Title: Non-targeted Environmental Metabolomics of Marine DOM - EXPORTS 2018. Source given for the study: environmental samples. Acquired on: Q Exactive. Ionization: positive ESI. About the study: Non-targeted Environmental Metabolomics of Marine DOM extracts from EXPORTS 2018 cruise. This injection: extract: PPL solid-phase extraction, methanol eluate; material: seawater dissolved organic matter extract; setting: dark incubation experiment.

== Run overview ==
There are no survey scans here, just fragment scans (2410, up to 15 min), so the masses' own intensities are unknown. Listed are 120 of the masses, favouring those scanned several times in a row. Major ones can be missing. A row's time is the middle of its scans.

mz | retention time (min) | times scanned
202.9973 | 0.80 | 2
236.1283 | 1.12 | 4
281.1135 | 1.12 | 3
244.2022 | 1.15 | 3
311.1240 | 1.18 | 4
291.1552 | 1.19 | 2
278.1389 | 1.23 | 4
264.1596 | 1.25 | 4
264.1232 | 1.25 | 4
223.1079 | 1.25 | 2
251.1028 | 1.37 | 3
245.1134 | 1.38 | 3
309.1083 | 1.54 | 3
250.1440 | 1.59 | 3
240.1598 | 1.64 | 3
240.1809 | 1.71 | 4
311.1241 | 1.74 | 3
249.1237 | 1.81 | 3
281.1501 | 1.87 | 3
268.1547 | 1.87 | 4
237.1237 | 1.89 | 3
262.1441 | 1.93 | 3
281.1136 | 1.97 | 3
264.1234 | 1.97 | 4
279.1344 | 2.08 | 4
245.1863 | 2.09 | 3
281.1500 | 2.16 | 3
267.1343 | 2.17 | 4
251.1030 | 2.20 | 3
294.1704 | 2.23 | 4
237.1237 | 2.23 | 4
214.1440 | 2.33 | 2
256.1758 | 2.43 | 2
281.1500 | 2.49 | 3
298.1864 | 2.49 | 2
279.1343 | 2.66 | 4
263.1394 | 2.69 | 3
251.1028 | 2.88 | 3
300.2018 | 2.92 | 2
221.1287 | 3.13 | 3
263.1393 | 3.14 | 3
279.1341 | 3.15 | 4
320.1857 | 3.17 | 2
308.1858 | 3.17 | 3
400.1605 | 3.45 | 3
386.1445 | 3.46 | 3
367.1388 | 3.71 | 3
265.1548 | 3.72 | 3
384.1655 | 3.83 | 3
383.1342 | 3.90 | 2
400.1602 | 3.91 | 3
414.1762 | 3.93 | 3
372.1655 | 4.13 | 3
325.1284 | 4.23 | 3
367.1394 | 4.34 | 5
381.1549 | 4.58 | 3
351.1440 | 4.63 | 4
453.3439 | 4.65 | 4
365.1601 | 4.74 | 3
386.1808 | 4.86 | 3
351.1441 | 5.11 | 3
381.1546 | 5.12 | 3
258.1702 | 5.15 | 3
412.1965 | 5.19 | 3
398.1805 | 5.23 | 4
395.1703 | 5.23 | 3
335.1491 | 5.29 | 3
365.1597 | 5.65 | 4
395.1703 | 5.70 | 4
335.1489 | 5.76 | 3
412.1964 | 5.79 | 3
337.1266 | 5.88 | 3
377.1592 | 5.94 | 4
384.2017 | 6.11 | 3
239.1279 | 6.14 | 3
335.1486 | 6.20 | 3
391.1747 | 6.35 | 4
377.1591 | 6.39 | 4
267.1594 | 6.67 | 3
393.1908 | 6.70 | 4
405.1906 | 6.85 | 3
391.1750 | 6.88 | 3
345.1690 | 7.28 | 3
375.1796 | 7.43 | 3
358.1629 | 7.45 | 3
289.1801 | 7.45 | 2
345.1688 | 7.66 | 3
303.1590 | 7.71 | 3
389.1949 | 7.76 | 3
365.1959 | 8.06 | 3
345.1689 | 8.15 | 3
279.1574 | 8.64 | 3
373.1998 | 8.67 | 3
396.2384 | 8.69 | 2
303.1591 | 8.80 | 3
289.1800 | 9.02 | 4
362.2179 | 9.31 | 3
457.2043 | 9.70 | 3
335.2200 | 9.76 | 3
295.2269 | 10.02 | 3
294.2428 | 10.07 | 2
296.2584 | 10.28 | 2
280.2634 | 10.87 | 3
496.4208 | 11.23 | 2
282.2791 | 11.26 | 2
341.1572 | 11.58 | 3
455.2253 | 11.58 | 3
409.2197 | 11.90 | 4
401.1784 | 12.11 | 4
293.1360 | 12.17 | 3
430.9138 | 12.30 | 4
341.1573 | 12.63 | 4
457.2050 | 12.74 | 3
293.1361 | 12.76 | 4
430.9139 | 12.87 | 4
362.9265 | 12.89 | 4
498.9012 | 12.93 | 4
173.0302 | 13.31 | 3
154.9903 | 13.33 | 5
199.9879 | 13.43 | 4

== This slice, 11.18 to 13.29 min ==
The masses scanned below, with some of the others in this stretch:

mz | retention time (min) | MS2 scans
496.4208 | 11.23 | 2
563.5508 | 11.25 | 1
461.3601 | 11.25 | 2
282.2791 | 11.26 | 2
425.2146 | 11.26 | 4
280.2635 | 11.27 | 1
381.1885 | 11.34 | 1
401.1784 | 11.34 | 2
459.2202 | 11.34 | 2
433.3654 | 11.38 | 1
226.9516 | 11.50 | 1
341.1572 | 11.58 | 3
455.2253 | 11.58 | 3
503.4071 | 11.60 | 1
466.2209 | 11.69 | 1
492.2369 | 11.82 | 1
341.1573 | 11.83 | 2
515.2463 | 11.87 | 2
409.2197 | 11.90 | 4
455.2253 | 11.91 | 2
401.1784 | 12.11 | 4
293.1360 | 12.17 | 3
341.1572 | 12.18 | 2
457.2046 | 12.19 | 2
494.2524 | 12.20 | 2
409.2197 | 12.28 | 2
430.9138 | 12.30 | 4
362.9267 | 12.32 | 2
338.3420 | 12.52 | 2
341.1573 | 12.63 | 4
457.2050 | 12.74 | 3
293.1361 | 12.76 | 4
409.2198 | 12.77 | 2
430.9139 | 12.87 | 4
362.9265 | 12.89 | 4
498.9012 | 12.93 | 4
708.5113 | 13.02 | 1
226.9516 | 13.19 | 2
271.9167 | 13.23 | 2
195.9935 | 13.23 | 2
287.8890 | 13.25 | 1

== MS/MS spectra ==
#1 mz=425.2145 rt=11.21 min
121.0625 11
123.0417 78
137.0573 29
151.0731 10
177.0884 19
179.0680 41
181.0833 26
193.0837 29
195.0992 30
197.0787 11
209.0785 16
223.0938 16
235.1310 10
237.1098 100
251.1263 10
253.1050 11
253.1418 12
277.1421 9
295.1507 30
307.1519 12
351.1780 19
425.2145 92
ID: Likely formula C20H34O8 ([M+Na]+, ion C20H34NaO8+).
Peaks: 121.0625 C6H10NaO+; 123.0417 C5H8NaO2+; 137.0573 C6H10NaO2+; 151.0731 C7H12NaO2+; 177.0884 C9H14NaO2+; 179.0680 C8H12NaO3+; 181.0833 C8H14NaO3+; 193.0837 C9H14NaO3+; 195.0992 C9H16NaO3+; 197.0787 C8H14NaO4+; 209.0785 C9H14NaO4+; 223.0938 C10H16NaO4+; 235.1310 C12H20NaO3+ (loss of C8H14O5); 237.1098 C11H18NaO4+ (loss of C9H16O4); 251.1263 C12H20NaO4+ (loss of C8H14O4); 253.1050 C11H18NaO5+ (loss of C9H16O3); 253.1418 C12H22NaO4+ (loss of C8H12O4); 277.1421 C14H22NaO4+ (loss of C6H12O4); 295.1507 C14H24NaO5+ (loss of C6H10O3); 307.1519 C15H24NaO5+ (loss of C5H10O3); 351.1780 C17H28NaO6+ (loss of C3H6O2); 425.2145 C20H34NaO8+ (precursor)

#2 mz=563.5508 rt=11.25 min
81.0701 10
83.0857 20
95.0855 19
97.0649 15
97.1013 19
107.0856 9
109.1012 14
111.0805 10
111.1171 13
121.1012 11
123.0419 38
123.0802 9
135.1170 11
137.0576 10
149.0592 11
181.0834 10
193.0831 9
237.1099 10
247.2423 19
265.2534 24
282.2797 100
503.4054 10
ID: Tentatively the lipid FA 18:1 amide (C18H35NO, [2M+H]+). This ion alone may not settle the call.
Peaks: 81.0701 C6H9+; 83.0857 C6H11+; 95.0855 C7H11+; 97.0649 C6H9O+; 97.1013 C7H13+; 107.0856 C8H11+; 109.1012 C8H13+; 111.0805 C7H11O+; 111.1171 C8H15+; 135.1170 C10H15+; 149.0592 C9H9O2+; 247.2423 C18H31+; 265.2534 C18H33O+; 282.2797 C18H36NO+

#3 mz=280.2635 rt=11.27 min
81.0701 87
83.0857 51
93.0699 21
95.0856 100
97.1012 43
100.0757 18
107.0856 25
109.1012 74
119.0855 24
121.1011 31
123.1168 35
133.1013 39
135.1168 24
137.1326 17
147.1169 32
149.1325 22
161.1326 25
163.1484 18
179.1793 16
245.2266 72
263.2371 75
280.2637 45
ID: Composition C18H34NO+; not identified further. Class: Fatty Acyls.
Peaks: 81.0701 C6H9+ (loss of C12H25NO); 83.0857 C6H11+ (loss of C12H23NO); 93.0699 C7H9+ (loss of C11H25NO); 95.0856 C7H11+ (loss of C11H23NO); 97.1012 C7H13+ (loss of C11H21NO); 100.0757 C5H10NO+ (loss of C13H24); 107.0856 C8H11+ (loss of C10H23NO); 109.1012 C8H13+ (loss of C10H21NO); 119.0855 C9H11+; 123.1168 C9H15+ (loss of C9H19NO); 133.1013 C10H13+; 135.1168 C10H15+ (loss of C8H19NO); 137.1326 C10H17+ (loss of C8H17NO); 147.1169 C11H15+; 149.1325 C11H17+ (loss of C7H17NO); 163.1484 C12H19+ (loss of C6H15NO); 179.1793 C13H23+ (loss of C5H11NO); 245.2266 C18H29+ (loss of H2O + NH3); 263.2371 C18H31O+ (loss of NH3); 280.2637 C18H34NO+ (precursor)

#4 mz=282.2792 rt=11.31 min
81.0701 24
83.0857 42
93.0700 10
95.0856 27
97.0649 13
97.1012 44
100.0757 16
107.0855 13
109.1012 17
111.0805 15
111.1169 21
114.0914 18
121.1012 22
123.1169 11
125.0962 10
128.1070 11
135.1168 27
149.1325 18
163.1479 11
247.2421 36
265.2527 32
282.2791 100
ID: Appears at about the same time as scan 2, and together they fit one molecule, C18H35NO, as [2M+H]+ there and [M+H]+ here. That would make the ion C18H36NO+.
Peaks: 81.0701 C6H9+; 83.0857 C6H11+ (loss of C12H25NO); 93.0700 C7H9+; 95.0856 C7H11+ (loss of C11H25NO); 97.0649 C6H9O+ (loss of C12H27N); 97.1012 C7H13+ (loss of C11H23NO); 100.0757 C5H10NO+ (loss of C13H26); 107.0855 C8H11+; 109.1012 C8H13+ (loss of C10H23NO); 111.0805 C7H11O+ (loss of C11H25N); 111.1169 C8H15+ (loss of C10H21NO); 114.0914 C6H12NO+ (loss of C12H24); 123.1169 C9H15+ (loss of C9H21NO); 125.0962 C8H13O+ (loss of C10H23N); 128.1070 C7H14NO+ (loss of C11H22); 135.1168 C10H15+; 149.1325 C11H17+; 247.2421 C18H31+ (loss of H2O + NH3); 265.2527 C18H33O+ (loss of NH3); 282.2791 C18H36NO+ (precursor)

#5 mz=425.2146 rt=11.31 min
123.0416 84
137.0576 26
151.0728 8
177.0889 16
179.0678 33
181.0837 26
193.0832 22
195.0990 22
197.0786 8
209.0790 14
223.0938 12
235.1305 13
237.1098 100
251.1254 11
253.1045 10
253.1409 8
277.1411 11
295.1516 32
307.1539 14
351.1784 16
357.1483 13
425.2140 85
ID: Likely formula C20H34O8 ([M+Na]+, ion C20H34NaO8+).
Peaks: 123.0416 C5H8NaO2+; 137.0576 C6H10NaO2+; 151.0728 C7H12NaO2+; 177.0889 C9H14NaO2+; 179.0678 C8H12NaO3+; 181.0837 C8H14NaO3+; 193.0832 C9H14NaO3+; 195.0990 C9H16NaO3+; 197.0786 C8H14NaO4+; 209.0790 C9H14NaO4+; 223.0938 C10H16NaO4+; 235.1305 C12H20NaO3+ (loss of C8H14O5); 237.1098 C11H18NaO4+ (loss of C9H16O4); 251.1254 C12H20NaO4+ (loss of C8H14O4); 253.1045 C11H18NaO5+ (loss of C9H16O3); 253.1409 C12H22NaO4+ (loss of C8H12O4); 277.1411 C14H22NaO4+ (loss of C6H12O4); 295.1516 C14H24NaO5+ (loss of C6H10O3); 307.1539 C17H23O5+; 351.1784 C17H28NaO6+ (loss of C3H6O2); 425.2140 C20H34NaO8+ (precursor)

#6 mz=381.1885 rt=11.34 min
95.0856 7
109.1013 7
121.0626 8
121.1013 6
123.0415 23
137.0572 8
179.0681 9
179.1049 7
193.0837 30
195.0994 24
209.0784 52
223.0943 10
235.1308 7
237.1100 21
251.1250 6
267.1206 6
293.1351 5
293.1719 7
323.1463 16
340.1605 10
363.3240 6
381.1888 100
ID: Likely formula C18H30O7 ([M+Na]+, ion C18H30NaO7+).
Peaks: 95.0856 C7H11+; 109.1013 C8H13+; 121.0626 C6H10NaO+; 123.0415 C5H8NaO2+; 137.0572 C6H10NaO2+; 179.0681 C8H12NaO3+; 179.1049 C9H16NaO2+; 193.0837 C9H14NaO3+ (loss of C9H16O4); 195.0994 C9H16NaO3+ (loss of C9H14O4); 209.0784 C9H14NaO4+ (loss of C9H16O3); 223.0943 C10H16NaO4+ (loss of C8H14O3); 235.1308 C12H20NaO3+ (loss of C6H10O4); 237.1100 C11H18NaO4+ (loss of C7H12O3); 251.1250 C12H20NaO4+ (loss of C6H10O3); 267.1206 C12H20NaO5+ (loss of C6H10O2); 293.1351 C14H22NaO5+ (loss of C4H8O2); 293.1719 C15H26NaO4+ (loss of C3H4O3); 323.1463 C15H24NaO6+ (loss of C3H6O); 381.1888 C18H30NaO7+ (precursor)

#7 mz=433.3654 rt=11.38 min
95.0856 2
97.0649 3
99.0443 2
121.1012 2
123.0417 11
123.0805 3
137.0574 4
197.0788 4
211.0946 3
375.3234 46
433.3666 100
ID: By mass alone: 97.0649 C6H9O+. No confident formula. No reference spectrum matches.

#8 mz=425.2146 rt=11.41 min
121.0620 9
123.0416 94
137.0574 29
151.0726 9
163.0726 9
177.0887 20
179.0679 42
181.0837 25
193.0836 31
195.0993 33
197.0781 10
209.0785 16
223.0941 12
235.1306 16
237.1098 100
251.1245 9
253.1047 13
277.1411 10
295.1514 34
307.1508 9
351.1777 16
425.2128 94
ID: Likely formula C20H34O8 ([M+Na]+, ion C20H34NaO8+).
Peaks: 121.0620 C6H10NaO+; 123.0416 C5H8NaO2+; 137.0574 C6H10NaO2+; 151.0726 C7H12NaO2+; 163.0726 C8H12NaO2+; 177.0887 C9H14NaO2+; 179.0679 C8H12NaO3+; 181.0837 C8H14NaO3+; 193.0836 C9H14NaO3+; 195.0993 C9H16NaO3+; 197.0781 C8H14NaO4+; 209.0785 C9H14NaO4+; 223.0941 C10H16NaO4+; 235.1306 C12H20NaO3+ (loss of C8H14O5); 237.1098 C11H18NaO4+ (loss of C9H16O4); 253.1047 C11H18NaO5+ (loss of C9H16O3); 277.1411 C14H22NaO4+ (loss of C6H12O4); 295.1514 C14H24NaO5+ (loss of C6H10O3); 307.1508 C15H24NaO5+ (loss of C5H10O3); 351.1777 C17H28NaO6+ (loss of C3H6O2); 425.2128 C20H34NaO8+ (precursor)

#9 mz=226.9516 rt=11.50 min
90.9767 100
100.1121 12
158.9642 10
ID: Likely salt cluster ion.

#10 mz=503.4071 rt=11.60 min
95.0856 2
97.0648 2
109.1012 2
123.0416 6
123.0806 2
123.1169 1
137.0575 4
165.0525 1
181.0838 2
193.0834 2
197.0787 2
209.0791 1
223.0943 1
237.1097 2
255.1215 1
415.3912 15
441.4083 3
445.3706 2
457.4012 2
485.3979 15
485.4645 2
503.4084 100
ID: Likely formula C30H56O4 ([M+Na]+, ion C30H56NaO4+).
Peaks: 95.0856 C7H11+; 97.0648 C6H9O+; 109.1012 C8H13+; 123.0416 C5H8NaO2+; 123.1169 C9H15+; 137.0575 C6H10NaO2+; 165.0525 C7H10NaO3+; 181.0838 C8H14NaO3+; 193.0834 C9H14NaO3+; 197.0787 C8H14NaO4+; 209.0791 C9H14NaO4+; 223.0943 C10H16NaO4+; 237.1097 C11H18NaO4+; 415.3912 C27H52NaO+ (loss of C3H4O3); 441.4083 C29H54NaO+ (loss of CH2O3); 457.4012 C29H54NaO2+ (loss of CH2O2); 485.3979 C30H54NaO3+ (loss of H2O); 503.4084 C30H56NaO4+ (precursor)

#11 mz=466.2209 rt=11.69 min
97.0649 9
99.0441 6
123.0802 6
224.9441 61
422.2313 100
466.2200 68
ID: Precursor loses CO2 to 422.2313. By mass alone: 99.0441 C5H7O2+, 97.0649 C6H9O+. No confident formula. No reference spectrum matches.

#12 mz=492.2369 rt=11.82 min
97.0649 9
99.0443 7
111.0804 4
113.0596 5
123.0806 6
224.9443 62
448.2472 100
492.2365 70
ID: Precursor loses CO2 to 448.2472. By mass alone: 99.0443 C5H7O2+, 97.0649 C6H9O+. Ranked ion formulas (unconfirmed): C21H38N3O8S+ 0.08. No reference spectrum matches.

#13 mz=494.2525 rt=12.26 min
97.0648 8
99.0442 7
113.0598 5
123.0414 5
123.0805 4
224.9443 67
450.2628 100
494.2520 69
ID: Precursor loses CO2 to 450.2628. By mass alone: 113.0598 C6H9O2+, 99.0442 C5H7O2+, 97.0648 C6H9O+. No confident formula. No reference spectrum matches.

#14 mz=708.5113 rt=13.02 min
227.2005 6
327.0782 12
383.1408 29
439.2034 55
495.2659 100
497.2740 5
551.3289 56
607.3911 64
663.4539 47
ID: Precursor loses C2H7N to 663.4539. Ranked ion formulas (unconfirmed): C44H71NO4P+ 0.09. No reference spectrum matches.

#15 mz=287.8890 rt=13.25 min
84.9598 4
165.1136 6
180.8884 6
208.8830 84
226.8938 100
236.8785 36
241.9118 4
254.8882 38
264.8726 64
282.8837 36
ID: Likely inorganic or metal-containing ion.

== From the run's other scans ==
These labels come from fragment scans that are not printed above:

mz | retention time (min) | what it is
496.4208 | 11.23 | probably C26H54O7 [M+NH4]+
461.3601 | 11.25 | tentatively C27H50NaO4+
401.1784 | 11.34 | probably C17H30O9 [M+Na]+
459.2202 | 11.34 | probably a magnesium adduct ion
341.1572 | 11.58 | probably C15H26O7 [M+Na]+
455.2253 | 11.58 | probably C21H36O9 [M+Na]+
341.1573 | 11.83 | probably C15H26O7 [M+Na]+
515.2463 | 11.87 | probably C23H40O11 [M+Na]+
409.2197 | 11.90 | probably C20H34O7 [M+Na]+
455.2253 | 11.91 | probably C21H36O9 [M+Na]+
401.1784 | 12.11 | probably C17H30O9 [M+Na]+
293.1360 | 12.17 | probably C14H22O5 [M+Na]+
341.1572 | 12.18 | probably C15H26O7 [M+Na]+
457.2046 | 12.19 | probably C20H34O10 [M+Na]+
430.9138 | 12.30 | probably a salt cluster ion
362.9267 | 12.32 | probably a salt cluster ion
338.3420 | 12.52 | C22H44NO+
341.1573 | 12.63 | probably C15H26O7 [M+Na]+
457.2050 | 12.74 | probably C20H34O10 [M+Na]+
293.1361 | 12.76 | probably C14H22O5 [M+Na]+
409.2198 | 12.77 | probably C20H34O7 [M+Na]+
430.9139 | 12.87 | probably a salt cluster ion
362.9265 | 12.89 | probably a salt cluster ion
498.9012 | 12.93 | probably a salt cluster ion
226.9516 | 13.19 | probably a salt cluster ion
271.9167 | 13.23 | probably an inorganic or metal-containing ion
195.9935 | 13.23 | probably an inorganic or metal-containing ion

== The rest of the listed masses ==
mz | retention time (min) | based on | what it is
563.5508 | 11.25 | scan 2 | tentatively FA 18:1 amide, C18H35NO [2M+H]+, usually a lab contaminant
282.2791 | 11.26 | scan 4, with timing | probably [M+H]+ of the molecule that gives 563.5508 (tentatively FA 18:1 amide), usually a lab contaminant
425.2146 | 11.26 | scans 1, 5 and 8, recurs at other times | probably C20H34O8 [M+Na]+ (perhaps background, or a peak's tail)
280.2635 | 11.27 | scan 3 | C18H34NO+
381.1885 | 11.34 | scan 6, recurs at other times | probably C18H30O7 [M+Na]+ (perhaps background, or a peak's tail)
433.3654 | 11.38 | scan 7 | unknown
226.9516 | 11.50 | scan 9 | probably a salt cluster ion
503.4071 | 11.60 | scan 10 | probably C30H56O4 [M+Na]+
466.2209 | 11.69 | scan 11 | unknown
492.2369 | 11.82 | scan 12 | unknown
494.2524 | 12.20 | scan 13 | unknown
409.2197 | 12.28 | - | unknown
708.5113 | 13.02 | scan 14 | unknown
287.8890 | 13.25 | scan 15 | probably an inorganic or metal-containing ion

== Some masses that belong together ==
- At 11.25 min, 2 masses probably come from one molecule, tentatively FA 18:1 amide (C18H35NO), usually a lab contaminant: 563.5508 [2M+H]+ and 282.2791 [M+H]+.